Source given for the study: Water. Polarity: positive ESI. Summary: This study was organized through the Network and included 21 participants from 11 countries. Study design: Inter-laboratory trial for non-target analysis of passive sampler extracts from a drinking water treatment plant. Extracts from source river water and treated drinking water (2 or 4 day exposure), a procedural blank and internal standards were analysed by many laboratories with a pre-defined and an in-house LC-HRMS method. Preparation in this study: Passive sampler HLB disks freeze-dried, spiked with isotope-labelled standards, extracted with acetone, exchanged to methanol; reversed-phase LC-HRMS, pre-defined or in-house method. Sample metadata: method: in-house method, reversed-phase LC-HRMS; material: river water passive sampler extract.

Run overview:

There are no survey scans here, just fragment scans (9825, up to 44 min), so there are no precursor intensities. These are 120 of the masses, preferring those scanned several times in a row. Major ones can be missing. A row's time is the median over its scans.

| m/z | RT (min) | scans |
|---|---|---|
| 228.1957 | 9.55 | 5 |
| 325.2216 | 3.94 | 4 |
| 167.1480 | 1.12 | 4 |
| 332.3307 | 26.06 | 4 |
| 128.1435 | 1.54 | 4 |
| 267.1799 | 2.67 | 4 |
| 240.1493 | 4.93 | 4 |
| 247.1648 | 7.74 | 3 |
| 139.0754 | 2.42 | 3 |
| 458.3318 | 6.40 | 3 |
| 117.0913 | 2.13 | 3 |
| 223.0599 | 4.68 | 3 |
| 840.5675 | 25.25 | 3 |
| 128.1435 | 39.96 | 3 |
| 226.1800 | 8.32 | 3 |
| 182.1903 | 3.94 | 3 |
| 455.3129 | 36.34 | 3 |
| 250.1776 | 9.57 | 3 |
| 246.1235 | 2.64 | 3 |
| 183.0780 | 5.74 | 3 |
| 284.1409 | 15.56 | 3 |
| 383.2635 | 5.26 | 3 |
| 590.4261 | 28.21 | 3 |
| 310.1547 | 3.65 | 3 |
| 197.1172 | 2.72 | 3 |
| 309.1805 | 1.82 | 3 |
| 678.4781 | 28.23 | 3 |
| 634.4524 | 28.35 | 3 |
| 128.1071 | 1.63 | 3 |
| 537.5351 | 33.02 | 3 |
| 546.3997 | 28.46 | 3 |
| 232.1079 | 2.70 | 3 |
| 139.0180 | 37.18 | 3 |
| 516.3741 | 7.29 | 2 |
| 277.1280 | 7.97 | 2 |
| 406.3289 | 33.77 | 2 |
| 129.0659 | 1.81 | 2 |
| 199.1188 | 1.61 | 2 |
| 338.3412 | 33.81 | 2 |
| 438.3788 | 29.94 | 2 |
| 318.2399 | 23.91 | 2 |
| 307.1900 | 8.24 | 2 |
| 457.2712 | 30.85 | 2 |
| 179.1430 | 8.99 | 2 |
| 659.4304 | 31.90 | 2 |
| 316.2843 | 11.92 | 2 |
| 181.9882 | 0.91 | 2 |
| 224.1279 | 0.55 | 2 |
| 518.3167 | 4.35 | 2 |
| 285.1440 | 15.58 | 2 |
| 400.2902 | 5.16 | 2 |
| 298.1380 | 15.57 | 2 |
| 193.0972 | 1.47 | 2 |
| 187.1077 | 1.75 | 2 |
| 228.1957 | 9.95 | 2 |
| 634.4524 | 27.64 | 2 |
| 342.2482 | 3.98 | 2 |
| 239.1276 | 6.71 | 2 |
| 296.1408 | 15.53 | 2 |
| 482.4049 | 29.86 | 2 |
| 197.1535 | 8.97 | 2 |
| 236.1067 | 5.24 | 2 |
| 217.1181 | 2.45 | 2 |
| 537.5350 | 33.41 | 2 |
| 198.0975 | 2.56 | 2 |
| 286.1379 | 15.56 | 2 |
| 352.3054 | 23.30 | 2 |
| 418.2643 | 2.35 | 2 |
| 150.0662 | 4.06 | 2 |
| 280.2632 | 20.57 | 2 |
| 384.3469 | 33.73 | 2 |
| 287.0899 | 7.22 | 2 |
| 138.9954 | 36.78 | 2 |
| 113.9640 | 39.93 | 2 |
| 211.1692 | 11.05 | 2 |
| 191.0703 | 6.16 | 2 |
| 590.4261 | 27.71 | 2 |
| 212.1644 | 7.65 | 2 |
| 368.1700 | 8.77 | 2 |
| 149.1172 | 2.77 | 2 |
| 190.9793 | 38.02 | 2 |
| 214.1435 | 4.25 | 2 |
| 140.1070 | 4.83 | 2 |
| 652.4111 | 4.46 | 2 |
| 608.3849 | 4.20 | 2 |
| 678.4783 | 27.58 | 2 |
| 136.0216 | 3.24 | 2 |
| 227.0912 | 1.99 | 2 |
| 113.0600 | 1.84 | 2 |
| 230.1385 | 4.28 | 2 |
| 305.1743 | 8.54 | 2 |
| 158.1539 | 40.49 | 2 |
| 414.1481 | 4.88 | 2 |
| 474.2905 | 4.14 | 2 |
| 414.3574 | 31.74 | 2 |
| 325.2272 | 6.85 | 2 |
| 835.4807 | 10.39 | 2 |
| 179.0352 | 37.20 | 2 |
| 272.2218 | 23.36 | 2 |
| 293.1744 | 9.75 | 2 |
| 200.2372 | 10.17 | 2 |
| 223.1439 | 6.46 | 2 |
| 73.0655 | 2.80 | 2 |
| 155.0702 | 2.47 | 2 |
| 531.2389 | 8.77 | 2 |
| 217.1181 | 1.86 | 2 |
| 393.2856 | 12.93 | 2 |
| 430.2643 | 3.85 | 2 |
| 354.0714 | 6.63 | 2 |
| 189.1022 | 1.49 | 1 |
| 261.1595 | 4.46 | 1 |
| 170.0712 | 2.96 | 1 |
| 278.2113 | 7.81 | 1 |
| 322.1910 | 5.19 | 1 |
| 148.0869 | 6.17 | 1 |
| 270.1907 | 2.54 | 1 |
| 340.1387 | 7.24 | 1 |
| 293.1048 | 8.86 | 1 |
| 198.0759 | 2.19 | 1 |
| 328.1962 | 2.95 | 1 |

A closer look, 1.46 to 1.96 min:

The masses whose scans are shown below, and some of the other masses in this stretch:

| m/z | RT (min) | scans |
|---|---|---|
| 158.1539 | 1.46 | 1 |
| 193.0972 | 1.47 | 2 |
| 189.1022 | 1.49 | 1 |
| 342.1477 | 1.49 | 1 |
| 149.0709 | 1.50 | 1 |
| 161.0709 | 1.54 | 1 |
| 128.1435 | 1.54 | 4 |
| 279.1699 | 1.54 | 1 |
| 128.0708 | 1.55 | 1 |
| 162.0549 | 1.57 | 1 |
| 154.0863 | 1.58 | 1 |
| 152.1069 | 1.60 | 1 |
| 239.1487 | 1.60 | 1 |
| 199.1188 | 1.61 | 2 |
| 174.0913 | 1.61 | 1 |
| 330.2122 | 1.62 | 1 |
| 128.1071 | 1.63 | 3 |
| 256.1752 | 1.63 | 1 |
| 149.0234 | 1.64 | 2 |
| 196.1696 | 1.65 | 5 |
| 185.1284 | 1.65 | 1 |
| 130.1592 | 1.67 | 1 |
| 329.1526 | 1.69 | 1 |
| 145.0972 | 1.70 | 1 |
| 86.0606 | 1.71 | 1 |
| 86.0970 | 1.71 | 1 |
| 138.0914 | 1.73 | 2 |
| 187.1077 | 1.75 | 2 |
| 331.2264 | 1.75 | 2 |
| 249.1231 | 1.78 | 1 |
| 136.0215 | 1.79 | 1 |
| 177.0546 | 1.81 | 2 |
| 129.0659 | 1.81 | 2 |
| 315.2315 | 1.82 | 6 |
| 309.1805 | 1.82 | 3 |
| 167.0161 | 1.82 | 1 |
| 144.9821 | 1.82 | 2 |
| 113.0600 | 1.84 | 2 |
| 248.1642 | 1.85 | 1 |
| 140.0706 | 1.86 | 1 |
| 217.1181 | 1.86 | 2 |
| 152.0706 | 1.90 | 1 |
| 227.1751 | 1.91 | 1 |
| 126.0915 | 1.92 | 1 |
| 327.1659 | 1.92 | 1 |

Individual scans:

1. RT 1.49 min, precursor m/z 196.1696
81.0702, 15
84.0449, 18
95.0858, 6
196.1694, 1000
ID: Composition C12H22NO+; not identified further.
Peak formulas, by exact mass:
- 81.0702 = C6H9+
- 84.0449 = C4H6NO+
- 95.0858 = C7H11+
- 196.1694 = precursor

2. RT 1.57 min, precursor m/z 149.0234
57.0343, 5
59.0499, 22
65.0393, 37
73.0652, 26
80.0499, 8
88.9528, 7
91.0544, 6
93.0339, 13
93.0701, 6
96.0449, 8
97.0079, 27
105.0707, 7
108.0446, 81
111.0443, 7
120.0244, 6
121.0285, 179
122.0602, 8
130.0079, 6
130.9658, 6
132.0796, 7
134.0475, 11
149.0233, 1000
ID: Ion formula probably C8H5O3+. May be an in-source fragment.
Peak formulas, by exact mass:
- 65.0393 = C5H5+ (loss of C3O3)
- 93.0339 = C6H5O+ (loss of C2O2)
- 121.0285 = C7H5O2+ (loss of CO)
- 149.0233 = precursor

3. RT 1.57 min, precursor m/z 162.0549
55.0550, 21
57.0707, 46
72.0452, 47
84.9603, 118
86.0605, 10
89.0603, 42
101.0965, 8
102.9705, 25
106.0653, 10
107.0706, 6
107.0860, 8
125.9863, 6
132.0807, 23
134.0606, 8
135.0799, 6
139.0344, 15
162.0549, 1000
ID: Ion formula probably C9H8NO2+. This spectrum alone may not be enough to confirm it.

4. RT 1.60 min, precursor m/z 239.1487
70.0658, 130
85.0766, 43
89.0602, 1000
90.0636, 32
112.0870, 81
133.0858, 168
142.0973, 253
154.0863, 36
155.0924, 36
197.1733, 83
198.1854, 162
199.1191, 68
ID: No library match. Formula: undetermined. Small ions: 142.0973 C6H12N3O+, 133.0858 C6H13O3+, 112.0870 C5H10N3+, 89.0602 C4H9O2+. Possible markers: 133.0858 (polyethylene glycol unit), 89.0602 (polyethylene glycol unit).

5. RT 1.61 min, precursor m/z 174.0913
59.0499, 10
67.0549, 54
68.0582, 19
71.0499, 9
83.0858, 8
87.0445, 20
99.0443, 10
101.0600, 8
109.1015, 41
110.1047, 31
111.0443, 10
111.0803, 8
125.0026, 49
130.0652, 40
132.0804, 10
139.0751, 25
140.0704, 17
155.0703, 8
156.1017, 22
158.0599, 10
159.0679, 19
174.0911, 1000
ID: Ion formula probably C11H12NO+.

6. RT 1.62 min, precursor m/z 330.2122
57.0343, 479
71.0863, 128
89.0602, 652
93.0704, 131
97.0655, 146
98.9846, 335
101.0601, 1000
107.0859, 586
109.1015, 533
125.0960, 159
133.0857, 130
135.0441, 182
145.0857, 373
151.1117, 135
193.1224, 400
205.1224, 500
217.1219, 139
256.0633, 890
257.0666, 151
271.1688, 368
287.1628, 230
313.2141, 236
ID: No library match. Formula: undetermined. Small ions: 125.0960 C8H13O+, 109.1015 C8H13+, 107.0859 C8H11+, 101.0601 C5H9O2+.

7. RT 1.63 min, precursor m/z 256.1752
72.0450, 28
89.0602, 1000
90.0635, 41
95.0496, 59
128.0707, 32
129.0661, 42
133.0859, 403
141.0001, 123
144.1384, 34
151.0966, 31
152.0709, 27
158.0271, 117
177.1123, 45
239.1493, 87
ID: [M+NH4]+ of C10H22O6, probably pentaethylene glycol, OCCOCCOCCOCCOCCO.
Peak formulas, by exact mass:
- 89.0602 = C4H9O2+ (*CCOCCO)
- 95.0496 = C6H7O+
- 133.0859 = C6H13O3+ (*CCOCCOCCO)
- 177.1123 = C8H17O4+ (*CCOCCOCCOCCO)
- 239.1493 = C10H23O6+ (loss of NH3)
Chance of each structure for C10H22O6 [M+NH4]+:
- 0.87 pentaethylene glycol, OCCOCCOCCOCCOCCO
- 0.13 none of these

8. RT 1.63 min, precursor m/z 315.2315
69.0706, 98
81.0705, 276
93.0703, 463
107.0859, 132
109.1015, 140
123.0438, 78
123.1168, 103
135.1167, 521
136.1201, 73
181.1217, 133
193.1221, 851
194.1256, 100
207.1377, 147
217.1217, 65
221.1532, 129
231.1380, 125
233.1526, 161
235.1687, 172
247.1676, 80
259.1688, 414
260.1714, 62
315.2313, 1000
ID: Likely formula C21H30O2 ([M+H]+, ion C21H31O2+).
Peak formulas, by exact mass:
- 69.0706 = C5H9+
- 81.0705 = C6H9+
- 93.0703 = C7H9+
- 107.0859 = C8H11+
- 109.1015 = C8H13+
- 123.0438 = C7H7O2+
- 123.1168 = C9H15+
- 135.1167 = C10H15+
- 181.1217 = C11H17O2+
- 193.1221 = C12H17O2+
- 207.1377 = C13H19O2+
- 217.1217 = C14H17O2+ (loss of C7H14)
- 221.1532 = C14H21O2+ (loss of C7H10)
- 231.1380 = C15H19O2+ (loss of C6H12)
- 233.1526 = C15H21O2+ (loss of C6H10)
- 235.1687 = C15H23O2+ (loss of C6H8)
- 259.1688 = C17H23O2+ (loss of C4H8)
- 315.2313 = precursor
Chance of each structure for C21H30O2 [M+H]+:
- 0.21 delta9-Tetrahydrocannabinol, CCCCCc1cc(O)c2c(c1)OC(C)(C)C1CCC(C)=CC21
- 0.19 Cannabidiol, C=C(C)C1CCC(C)=CC1c1c(O)cc(CCCCC)cc1O
- 0.04 Isotetrahydrocannabinol, C=C(C)C1CCC2(C)CC1c1c(O)cc(CCCCC)cc1O2
- 0.04 C=C(C)C1CCC=C(C)C1c1c(O)cc(CCCCC)cc1O
- 0.04 CC=CC1CCC(C)=CC1c1c(O)cc(CCCCC)cc1O
- 0.48 none of these

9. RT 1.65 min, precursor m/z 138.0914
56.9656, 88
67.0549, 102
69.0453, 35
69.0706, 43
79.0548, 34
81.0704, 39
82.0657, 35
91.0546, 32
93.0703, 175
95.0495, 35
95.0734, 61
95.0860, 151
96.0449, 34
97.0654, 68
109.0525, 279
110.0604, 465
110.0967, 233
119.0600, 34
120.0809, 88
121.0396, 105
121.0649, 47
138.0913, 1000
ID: Likely formula C8H11NO ([M+H]+, ion C8H12NO+).
Peak formulas, by exact mass:
- 67.0549 = C5H7+ (loss of C3H5NO)
- 69.0706 = C5H9+ (loss of C3H3NO)
- 79.0548 = C6H7+ (loss of C2H5NO)
- 81.0704 = C6H9+ (loss of C2H3NO)
- 82.0657 = C5H8N+ (loss of C3H4O)
- 91.0546 = C7H7+ (loss of CH5NO)
- 93.0703 = C7H9+ (loss of CH3NO)
- 95.0495 = C6H7O+ (loss of C2H5N)
- 95.0860 = C7H11+ (loss of HNCO)
- 96.0449 = C5H6NO+ (loss of C3H6)
- 97.0654 = C6H9O+ (loss of C2H3N)
- 109.0525 = C6H7NO+•
- 110.0604 = C6H8NO+ (loss of C2H4)
- 110.0967 = C7H12N+ (loss of CO)
- 120.0809 = C8H10N+ (loss of H2O)
- 121.0649 = C8H9O+ (loss of NH3)
- 138.0913 = precursor

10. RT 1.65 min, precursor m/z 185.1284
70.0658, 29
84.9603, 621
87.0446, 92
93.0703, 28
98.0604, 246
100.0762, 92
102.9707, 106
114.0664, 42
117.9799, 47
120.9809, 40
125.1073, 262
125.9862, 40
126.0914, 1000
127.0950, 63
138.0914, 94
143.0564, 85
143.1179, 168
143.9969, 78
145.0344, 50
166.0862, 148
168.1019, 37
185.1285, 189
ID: Likely formula C9H16N2O2 ([M+H]+, ion C9H17N2O2+).
Peak formulas, by exact mass:
- 87.0446 = C4H7O2+ (loss of C5H10N2)
- 98.0604 = C5H8NO+ (loss of C4H9NO)
- 100.0762 = C5H10NO+ (loss of C4H7NO)
- 125.1073 = C7H13N2+ (loss of C2H4O2)
- 126.0914 = C7H12NO+ (loss of C2H5NO)
- 138.0914 = C8H12NO+ (loss of CH5NO)
- 143.1179 = C7H15N2O+ (loss of C2H2O)
- 185.1285 = precursor
Chance of each structure for C9H16N2O2 [M+H]+:
- 0.51 N-[3-(2-oxopyrrolidin-1-yl)propyl]acetamide, CC(=O)NCCCN1CCCC1=O
- 0.49 none of these

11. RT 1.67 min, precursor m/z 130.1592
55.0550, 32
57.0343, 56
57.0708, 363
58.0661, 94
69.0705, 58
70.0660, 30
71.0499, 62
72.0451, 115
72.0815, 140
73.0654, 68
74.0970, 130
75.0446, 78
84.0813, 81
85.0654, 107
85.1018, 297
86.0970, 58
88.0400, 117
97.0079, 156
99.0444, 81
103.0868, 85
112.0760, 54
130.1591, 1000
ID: Ion formula probably C8H20N+. This spectrum alone may not be enough to confirm it.
Peak formulas, by exact mass:
- 55.0550 = C4H7+
- 57.0708 = C4H9+ (loss of C4H11N)
- 58.0661 = C3H8N+ (loss of C5H12)
- 69.0705 = C5H9+
- 72.0815 = C4H10N+ (loss of C4H10)
- 74.0970 = C4H12N+ (loss of C4H8)
- 85.1018 = C6H13+ (loss of C2H7N)
- 86.0970 = C5H12N+ (loss of C3H8)
- 130.1591 = precursor

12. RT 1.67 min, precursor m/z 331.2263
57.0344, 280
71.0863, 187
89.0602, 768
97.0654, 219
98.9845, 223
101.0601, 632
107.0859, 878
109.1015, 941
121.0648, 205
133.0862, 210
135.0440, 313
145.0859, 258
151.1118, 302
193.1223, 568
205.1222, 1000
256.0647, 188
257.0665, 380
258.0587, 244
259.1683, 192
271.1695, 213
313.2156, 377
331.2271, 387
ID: Likely formula C21H30O3 ([M+H]+, ion C21H31O3+).
Peak formulas, by exact mass:
- 57.0344 = C3H5O+
- 71.0863 = C5H11+
- 97.0654 = C6H9O+
- 101.0601 = C5H9O2+
- 107.0859 = C8H11+
- 109.1015 = C8H13+
- 121.0648 = C8H9O+
- 135.0440 = C8H7O2+
- 145.0859 = C7H13O3+
- 151.1118 = C10H15O+
- 193.1223 = C12H17O2+
- 205.1222 = C13H17O2+
- 271.1695 = C18H23O2+ (loss of C3H8O)
- 313.2156 = C21H29O2+ (loss of H2O)
- 331.2271 = precursor

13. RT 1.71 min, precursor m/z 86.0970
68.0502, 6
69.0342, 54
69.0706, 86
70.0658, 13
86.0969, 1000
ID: Ion formula probably C5H12N+.
Peak formulas, by exact mass:
- 69.0706 = C5H9+ (loss of NH3)
- 70.0658 = C4H8N+ (loss of CH4)
- 86.0969 = precursor
Chance of each structure:
- 0.14 Piperidine, C1CCNCC1 as [M+H]+
- 0.08 methyl-methylidene-propan-2-ylazanium, C=[N+](C)C(C)C as [M]+
- 0.03 2-methylbutan-1-imine, CCC(C)C=N as [M+H]+
- 0.75 none of these

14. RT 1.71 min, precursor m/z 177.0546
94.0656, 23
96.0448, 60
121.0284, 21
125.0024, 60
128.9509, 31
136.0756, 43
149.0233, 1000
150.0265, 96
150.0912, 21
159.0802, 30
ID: Ion formula probably C10H9O3+. May be an in-source fragment.
Peak formulas, by exact mass:
- 149.0233 = C8H5O3+ (loss of C2H4)

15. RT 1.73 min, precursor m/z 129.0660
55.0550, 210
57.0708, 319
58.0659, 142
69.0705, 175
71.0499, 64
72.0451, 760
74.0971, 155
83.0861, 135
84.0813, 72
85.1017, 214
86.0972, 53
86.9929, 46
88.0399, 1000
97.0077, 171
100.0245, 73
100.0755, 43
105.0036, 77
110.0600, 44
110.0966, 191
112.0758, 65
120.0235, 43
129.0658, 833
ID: Ion formula probably C5H9N2O2+.
Peak formulas, by exact mass:
- 55.0550 = C4H7+ (loss of CH2N2O2)
- 57.0708 = C4H9+ (loss of CN2O2)
- 58.0659 = C3H8N+ (loss of C2HNO2)
- 71.0499 = C4H7O+ (loss of CH2N2O)
- 72.0451 = C3H6NO+ (loss of C2H3NO)
- 88.0399 = C3H6NO2+ (loss of C2H3N)
- 129.0658 = precursor

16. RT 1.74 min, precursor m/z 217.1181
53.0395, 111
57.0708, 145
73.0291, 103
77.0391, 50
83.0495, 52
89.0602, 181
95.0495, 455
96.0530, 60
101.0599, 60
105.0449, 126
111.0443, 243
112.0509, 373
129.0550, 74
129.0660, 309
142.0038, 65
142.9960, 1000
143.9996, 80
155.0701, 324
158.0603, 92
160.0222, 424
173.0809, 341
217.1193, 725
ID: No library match. Formula: undetermined. Small ions: 173.0809 C8H13O4+, 155.0701 C8H11O3+, 129.0660 C5H9N2O2+, 129.0550 C6H9O3+, 111.0443 C6H7O2+, 101.0599 C5H9O2+, 95.0495 C6H7O+, 89.0602 C4H9O2+, 83.0495 C5H7O+. Possible markers: 89.0602 (polyethylene glycol unit).

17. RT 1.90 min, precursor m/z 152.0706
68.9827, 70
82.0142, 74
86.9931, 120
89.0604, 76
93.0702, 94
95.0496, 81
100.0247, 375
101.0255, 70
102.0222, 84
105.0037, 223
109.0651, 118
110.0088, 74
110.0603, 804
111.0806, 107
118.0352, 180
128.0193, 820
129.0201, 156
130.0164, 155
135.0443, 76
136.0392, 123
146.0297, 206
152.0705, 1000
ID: Composition C8H10NO2+; not identified further. Much of the strong signal is not assigned to this ion.

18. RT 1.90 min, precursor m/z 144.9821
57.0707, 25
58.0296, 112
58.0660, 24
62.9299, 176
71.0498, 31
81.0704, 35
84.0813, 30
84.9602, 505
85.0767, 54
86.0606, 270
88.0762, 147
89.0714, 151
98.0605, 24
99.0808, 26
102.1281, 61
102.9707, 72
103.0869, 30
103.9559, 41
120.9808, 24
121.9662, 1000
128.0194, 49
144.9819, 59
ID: Reads as iron adduct ion (FeC3H7NO2+).

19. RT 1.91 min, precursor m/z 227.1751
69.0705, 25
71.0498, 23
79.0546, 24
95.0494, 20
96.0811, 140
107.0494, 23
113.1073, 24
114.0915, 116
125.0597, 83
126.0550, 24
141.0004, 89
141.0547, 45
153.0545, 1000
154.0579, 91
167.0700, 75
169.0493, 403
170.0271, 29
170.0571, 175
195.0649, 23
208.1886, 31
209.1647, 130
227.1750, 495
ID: Ion formula probably C12H23N2O2+. Another ion of the same compound would help confirm this. Much of the strong signal is not assigned to this ion.

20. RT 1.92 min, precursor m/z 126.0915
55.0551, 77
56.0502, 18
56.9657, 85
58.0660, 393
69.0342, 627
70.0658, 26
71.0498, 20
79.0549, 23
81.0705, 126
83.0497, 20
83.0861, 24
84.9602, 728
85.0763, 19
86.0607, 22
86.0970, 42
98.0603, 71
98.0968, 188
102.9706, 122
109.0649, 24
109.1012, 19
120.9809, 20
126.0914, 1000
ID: Composition C7H12NO+; not identified further.
Peak formulas, by exact mass:
- 55.0551 = C4H7+ (loss of C3H5NO)
- 58.0660 = C3H8N+ (loss of C4H4O)
- 69.0342 = C4H5O+ (loss of C3H7N)
- 81.0705 = C6H9+ (loss of CH3NO)
- 98.0603 = C5H8NO+ (loss of C2H4)
- 98.0968 = C6H12N+ (loss of CO)
- 126.0914 = precursor
Chance of each structure for C7H13NO2 [M+H-H2O]+:
- 0.14 1-(2-hydroxypropyl)pyrrolidin-2-one, CC(O)CN1CCCC1=O
- 0.86 none of these

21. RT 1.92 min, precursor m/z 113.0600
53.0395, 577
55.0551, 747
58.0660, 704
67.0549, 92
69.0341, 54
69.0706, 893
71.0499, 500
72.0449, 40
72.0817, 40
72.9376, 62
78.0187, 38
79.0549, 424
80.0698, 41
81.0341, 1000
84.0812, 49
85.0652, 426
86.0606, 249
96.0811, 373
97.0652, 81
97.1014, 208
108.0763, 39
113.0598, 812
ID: Likely formula C6H8O2 ([M+H]+, ion C6H9O2+).
Peak formulas, by exact mass:
- 53.0395 = C4H5+ (loss of C2H4O2)
- 55.0551 = C4H7+ (loss of C2H2O2)
- 67.0549 = C5H7+ (loss of CH2O2)
- 69.0341 = C4H5O+ (loss of C2H4O)
- 69.0706 = C5H9+ (loss of CO2)
- 71.0499 = C4H7O+ (loss of C2H2O)
- 81.0341 = C5H5O+ (loss of CH4O)
- 85.0652 = C5H9O+ (loss of CO)
- 113.0598 = precursor

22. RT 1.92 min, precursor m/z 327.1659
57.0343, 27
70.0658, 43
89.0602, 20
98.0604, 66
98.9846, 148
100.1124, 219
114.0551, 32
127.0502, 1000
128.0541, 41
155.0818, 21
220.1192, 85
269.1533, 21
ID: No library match. Candidate ion formulas, none certain: C14H23N4O5+ 0.50. Small ions: 127.0502 C5H7N2O2+, 100.1124 C6H14N+, 98.0604 C5H8NO+.

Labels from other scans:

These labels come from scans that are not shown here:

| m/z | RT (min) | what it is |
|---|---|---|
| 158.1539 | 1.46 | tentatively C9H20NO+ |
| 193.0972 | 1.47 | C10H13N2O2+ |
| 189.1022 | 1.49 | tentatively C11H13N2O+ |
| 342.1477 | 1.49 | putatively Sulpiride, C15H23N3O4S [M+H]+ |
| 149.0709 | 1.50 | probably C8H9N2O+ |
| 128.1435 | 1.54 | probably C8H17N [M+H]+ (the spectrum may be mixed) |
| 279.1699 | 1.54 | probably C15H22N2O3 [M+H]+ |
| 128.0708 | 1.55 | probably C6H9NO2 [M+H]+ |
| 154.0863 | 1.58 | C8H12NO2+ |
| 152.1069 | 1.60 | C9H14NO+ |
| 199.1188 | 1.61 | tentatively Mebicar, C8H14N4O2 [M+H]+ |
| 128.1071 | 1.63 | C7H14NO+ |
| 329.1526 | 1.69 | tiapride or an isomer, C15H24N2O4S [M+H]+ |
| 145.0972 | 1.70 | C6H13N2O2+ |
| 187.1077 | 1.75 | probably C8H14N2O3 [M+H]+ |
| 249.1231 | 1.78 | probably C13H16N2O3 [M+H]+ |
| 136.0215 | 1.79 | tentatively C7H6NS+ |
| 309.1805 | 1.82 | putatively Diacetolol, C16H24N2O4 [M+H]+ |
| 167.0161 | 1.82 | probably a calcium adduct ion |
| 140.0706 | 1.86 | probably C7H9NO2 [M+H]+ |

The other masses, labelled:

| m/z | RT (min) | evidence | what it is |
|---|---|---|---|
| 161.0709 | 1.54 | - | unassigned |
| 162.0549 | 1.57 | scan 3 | tentatively C9H8NO2+ |
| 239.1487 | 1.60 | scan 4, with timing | probably [M+H]+ of the molecule that gives 256.1752 (likely pentaethylene glycol), usually a lab contaminant |
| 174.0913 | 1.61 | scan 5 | tentatively C11H12NO+ |
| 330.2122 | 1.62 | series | probably an ethoxylated polymer, one of a series with steps of C2H4O |
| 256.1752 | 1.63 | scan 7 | likely pentaethylene glycol, C10H22O6 [M+NH4]+, usually a lab contaminant |
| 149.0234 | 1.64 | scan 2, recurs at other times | tentatively C8H5O3+ (perhaps background, or a peak's tail) |
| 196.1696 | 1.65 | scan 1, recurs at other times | C12H22NO+ (perhaps background, or a peak's tail) |
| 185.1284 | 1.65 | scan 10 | probably C9H16N2O2 [M+H]+ |
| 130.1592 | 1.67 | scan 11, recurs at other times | tentatively C8H20N+ (perhaps background, or a peak's tail) |
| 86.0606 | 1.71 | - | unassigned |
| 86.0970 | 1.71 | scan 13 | tentatively C5H12N+ |
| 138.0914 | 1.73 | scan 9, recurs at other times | probably C8H11NO [M+H]+ (perhaps background, or a peak's tail) |
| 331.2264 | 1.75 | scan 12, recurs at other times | probably C21H30O3 [M+H]+ (perhaps background, or a peak's tail) |
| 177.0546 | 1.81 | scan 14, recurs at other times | tentatively C10H9O3+ (perhaps background, or a peak's tail) |
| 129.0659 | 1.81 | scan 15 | tentatively C5H9N2O2+ |
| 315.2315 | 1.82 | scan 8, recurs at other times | probably C21H30O2 [M+H]+ (perhaps background, or a peak's tail) |
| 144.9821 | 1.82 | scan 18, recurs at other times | probably an iron adduct ion (perhaps background, or a peak's tail) |
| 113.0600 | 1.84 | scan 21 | probably C6H8O2 [M+H]+ |
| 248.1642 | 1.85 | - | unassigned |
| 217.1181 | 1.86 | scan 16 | unassigned |
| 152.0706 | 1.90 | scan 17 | probably C8H10NO2+ (the spectrum may be mixed) |
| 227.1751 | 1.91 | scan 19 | tentatively C12H23N2O2+ (the spectrum may be mixed) |
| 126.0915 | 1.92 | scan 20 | C7H12NO+ |
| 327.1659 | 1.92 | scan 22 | unassigned |

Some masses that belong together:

- At 1.63 min, 2 masses probably come from one molecule, likely pentaethylene glycol (C10H22O6), usually a lab contaminant: 256.1752 [M+NH4]+ and 239.1487 [M+H]+.